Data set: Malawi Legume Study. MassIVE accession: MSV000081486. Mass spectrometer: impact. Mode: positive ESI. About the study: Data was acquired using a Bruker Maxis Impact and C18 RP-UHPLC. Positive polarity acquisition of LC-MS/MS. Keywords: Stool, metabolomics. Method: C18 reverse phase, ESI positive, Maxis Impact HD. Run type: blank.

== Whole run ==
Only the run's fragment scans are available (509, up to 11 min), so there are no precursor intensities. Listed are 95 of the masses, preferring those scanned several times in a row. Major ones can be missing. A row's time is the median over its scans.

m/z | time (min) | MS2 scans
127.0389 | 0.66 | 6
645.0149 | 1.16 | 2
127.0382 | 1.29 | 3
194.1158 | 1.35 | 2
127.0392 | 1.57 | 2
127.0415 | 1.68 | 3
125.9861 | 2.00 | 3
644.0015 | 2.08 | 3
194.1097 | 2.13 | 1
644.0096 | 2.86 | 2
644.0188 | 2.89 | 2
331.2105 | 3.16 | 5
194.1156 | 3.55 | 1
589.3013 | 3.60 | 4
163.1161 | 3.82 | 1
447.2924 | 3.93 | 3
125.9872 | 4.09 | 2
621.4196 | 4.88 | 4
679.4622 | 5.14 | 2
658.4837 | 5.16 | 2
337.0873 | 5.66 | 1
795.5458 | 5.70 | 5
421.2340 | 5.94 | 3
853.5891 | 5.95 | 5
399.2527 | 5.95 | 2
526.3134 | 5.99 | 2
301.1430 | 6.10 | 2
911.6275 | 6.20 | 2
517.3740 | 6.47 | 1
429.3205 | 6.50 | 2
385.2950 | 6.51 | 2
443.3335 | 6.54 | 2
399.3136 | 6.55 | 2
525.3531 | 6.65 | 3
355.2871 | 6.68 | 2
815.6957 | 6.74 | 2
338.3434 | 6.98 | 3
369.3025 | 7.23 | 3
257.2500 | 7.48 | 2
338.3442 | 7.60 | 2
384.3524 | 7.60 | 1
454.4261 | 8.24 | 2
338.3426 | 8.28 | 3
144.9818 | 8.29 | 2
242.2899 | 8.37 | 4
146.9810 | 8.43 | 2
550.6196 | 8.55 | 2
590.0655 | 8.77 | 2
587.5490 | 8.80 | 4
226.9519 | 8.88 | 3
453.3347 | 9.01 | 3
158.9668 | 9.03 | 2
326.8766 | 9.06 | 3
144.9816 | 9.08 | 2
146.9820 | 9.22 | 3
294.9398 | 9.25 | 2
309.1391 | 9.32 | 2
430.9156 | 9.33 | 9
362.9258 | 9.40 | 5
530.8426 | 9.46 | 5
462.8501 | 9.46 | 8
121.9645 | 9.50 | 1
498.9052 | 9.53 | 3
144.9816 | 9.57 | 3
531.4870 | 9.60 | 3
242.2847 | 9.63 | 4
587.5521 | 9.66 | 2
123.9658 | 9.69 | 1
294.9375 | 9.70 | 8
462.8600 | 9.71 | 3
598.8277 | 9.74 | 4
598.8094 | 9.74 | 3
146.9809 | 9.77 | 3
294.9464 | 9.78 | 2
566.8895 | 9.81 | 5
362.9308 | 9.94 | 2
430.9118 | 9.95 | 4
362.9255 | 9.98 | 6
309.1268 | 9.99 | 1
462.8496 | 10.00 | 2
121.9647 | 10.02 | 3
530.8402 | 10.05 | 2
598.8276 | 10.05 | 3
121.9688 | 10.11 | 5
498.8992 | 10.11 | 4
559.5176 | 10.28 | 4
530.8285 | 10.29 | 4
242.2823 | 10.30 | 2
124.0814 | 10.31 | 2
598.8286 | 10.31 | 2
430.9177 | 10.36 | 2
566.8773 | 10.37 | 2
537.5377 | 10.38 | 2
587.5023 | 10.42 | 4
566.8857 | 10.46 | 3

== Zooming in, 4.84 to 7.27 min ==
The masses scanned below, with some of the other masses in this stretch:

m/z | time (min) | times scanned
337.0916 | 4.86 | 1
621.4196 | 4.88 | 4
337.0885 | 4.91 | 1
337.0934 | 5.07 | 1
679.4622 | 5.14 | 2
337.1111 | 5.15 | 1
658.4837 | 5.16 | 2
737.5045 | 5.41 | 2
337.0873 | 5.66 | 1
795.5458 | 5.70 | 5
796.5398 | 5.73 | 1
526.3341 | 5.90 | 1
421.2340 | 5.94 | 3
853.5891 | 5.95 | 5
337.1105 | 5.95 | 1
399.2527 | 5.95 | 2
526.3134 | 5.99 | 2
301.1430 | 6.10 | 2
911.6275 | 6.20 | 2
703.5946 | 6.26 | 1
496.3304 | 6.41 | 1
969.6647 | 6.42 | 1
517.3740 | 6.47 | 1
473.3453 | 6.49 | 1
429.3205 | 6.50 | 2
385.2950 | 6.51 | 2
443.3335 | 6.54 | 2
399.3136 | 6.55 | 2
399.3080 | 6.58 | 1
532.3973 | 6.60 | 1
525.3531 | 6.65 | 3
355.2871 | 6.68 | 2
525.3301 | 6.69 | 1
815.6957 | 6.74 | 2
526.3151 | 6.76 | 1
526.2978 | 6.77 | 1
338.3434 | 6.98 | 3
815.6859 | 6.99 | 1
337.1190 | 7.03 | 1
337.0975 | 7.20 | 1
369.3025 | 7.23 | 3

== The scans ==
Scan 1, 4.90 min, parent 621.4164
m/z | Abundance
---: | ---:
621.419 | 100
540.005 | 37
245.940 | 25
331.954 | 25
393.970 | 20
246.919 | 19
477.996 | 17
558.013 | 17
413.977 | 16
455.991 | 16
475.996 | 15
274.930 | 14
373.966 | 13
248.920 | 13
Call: The ion is C30H62NaO11+. Another ion of the same compound would help confirm this. Some main peaks are unassigned, so the spectrum may be mixed.

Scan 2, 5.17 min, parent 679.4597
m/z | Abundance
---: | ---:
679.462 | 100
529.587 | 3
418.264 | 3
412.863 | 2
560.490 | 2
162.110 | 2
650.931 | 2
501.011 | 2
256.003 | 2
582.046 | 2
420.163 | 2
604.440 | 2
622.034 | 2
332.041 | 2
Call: Ion formula probably C33H68NaO12+. Another ion of the same compound would help confirm this.

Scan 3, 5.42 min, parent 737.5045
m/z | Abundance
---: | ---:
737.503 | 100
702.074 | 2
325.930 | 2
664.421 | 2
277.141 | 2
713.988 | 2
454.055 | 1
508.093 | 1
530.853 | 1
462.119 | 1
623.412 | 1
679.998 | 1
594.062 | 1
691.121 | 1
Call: Ion formula probably C36H74NaO13+. Another ion of the same compound would help confirm this.

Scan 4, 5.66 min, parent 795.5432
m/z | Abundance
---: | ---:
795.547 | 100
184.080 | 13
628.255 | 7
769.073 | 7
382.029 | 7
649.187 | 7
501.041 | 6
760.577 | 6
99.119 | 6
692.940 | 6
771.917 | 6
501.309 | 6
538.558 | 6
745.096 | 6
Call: Ion formula probably C39H80NaO14+. Another ion of the same compound would help confirm this.

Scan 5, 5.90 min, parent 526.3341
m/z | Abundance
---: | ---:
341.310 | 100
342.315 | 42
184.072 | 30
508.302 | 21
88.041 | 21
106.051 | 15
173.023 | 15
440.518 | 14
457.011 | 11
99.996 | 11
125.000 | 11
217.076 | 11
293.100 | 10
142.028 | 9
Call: Unknown.

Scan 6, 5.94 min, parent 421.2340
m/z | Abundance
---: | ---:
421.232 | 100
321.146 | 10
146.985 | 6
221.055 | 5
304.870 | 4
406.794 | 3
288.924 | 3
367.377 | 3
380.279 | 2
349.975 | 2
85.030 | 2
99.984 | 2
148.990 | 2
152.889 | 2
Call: [M+Na]+ of C18H39O7P; best candidate, uncertain: Tri(butoxyethyl)phosphate, CCCCOCCOP(=O)(OCCOCCCC)OCCOCCCC.

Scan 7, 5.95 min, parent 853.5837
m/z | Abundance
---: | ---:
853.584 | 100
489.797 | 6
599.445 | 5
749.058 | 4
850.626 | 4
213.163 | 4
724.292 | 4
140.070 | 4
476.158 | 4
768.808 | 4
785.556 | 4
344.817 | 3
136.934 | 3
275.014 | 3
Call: The ion is C42H86NaO15+. Another ion of the same compound would help confirm this.

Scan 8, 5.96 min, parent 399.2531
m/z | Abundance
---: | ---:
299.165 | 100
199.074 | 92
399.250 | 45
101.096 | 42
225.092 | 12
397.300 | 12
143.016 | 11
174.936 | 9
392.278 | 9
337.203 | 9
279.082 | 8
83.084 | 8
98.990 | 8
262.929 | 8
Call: Comes out with scan 6, and the two masses fit one molecule, C18H39O7P, as [M+Na]+ there and [M+H]+ here. [M+H]+ of C18H39O7P; best candidate, uncertain: Tri(butoxyethyl)phosphate, CCCCOCCOP(=O)(OCCOCCCC)OCCOCCCC.

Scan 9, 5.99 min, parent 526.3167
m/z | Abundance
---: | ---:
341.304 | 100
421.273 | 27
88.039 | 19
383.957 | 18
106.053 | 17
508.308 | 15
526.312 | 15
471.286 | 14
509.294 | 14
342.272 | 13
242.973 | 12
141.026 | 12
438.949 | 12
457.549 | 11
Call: A weak lead: LPS 18:0, C24H48NO9P, [M+H]+.

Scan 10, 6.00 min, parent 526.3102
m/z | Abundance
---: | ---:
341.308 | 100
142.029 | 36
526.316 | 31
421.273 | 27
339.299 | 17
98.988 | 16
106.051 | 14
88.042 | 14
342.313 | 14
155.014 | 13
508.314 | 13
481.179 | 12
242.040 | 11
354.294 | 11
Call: The ion is C24H49NO9P+. This scan alone may not settle the call.

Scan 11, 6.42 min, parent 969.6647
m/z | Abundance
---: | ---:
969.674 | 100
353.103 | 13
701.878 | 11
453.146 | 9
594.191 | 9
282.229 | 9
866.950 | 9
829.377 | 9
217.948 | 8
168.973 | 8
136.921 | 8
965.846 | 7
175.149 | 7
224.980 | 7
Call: The ion is C48H98NaO17+. Another ion of the same compound would help confirm this.

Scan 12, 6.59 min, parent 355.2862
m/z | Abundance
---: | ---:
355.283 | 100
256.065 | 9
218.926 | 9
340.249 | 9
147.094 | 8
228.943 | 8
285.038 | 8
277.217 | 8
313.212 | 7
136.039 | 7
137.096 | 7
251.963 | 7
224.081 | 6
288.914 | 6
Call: Ion formula probably C21H39O4+. This scan alone may not settle the call.

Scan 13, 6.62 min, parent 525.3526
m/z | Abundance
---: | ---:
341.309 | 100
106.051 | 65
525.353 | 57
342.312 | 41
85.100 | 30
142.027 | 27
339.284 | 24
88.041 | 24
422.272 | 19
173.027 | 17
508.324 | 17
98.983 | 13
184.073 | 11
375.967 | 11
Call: Ranked ion formulas (unconfirmed): C28H49N2O7+ 0.63. Assuming C28H49N2O7+: peaks explained: 508.324 C28H46NO7+, 422.272 C27H36NO3+, 106.051 C3H8NO3+, 88.041 C3H6NO2+, 85.100 C6H13+. Precursor loses NH3 to 508.324.

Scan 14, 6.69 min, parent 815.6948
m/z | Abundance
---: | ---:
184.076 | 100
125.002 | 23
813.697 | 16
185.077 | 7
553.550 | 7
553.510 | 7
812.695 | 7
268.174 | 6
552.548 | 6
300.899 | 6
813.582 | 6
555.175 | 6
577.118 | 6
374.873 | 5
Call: C47H96N2O6P+; most likely C47H95N2O6P as [M+H]+. No structure assigned. This scan alone may not settle the call.
Assigned peaks: m/z 184.076 C12H10NO+

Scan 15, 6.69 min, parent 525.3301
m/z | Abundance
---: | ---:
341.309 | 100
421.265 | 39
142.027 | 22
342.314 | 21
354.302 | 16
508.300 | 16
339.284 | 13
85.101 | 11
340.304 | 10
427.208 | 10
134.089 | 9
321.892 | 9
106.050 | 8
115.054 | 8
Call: Ranked ion formulas (unconfirmed): C27H49N4O2S2+ 0.29.

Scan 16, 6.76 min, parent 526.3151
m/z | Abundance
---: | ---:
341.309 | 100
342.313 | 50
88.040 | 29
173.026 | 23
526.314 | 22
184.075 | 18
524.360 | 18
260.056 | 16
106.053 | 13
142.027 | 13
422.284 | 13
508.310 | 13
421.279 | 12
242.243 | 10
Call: The ion is C24H49NO9P+.

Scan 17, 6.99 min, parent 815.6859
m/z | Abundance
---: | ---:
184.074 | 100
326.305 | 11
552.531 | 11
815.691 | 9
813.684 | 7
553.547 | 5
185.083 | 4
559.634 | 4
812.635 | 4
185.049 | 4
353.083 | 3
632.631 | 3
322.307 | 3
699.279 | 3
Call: A weak lead: SM 42:2;O2, C47H93N2O6P, [M+H]+. The selected precursor is its M+2 isotope peak.

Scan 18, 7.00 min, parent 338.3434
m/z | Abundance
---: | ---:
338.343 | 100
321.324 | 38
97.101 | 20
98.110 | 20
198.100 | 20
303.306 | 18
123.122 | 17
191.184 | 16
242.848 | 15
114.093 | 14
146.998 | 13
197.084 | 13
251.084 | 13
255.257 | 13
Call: Ion formula probably C22H44NO+. This scan alone may not settle the call.

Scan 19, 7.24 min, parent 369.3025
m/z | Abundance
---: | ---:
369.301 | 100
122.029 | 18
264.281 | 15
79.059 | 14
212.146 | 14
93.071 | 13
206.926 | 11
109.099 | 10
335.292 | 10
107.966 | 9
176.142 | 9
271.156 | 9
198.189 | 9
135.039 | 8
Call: Ion formula probably C22H41O4+. This scan alone may not settle the call.

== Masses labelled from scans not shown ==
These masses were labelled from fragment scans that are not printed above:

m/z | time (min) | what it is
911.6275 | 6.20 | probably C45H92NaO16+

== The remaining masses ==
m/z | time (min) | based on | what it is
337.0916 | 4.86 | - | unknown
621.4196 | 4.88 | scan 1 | probably C30H62NaO11+ (the spectrum may be mixed)
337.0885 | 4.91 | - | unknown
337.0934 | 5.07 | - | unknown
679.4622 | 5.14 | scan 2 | tentatively C33H68NaO12+
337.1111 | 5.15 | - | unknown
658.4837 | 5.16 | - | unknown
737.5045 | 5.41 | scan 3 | tentatively C36H74NaO13+
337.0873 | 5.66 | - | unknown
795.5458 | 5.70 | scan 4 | tentatively C39H80NaO14+
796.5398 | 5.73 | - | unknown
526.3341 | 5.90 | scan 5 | unknown
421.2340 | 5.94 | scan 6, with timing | probably [M+Na]+ of the molecule that gives 399.2527 (tentatively Tri(butoxyethyl)phosphate), usually a lab contaminant
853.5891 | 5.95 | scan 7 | probably C42H86NaO15+
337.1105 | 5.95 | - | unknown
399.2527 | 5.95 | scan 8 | tentatively Tri(butoxyethyl)phosphate, C18H39O7P [M+H]+, usually a lab contaminant
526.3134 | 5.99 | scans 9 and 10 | tentatively LPS 18:0, C24H48NO9P [M+H]+
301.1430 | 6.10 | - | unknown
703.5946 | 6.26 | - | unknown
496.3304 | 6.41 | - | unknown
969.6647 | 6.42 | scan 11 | probably C48H98NaO17+
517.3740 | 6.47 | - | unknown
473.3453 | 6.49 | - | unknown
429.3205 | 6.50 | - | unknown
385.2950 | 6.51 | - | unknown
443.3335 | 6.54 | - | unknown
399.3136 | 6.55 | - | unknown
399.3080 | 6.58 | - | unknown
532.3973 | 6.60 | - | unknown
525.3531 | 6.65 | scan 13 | unknown
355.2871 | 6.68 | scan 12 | tentatively C21H39O4+
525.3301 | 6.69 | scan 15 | unknown
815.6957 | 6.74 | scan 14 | probably C47H95N2O6P [M+H]+
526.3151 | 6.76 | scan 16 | probably C24H49NO9P+
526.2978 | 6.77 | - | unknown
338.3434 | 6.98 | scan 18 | tentatively C22H44NO+
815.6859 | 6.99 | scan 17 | perhaps an isotope peak of C47H94N2O6P+
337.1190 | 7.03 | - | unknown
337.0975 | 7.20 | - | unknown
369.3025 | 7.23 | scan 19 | tentatively C22H41O4+

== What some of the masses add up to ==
- At 5.95 min, 2 masses probably come from one molecule, tentatively Tri(butoxyethyl)phosphate (C18H39O7P), usually a lab contaminant: 399.2527 [M+H]+ and 421.2340 [M+Na]+.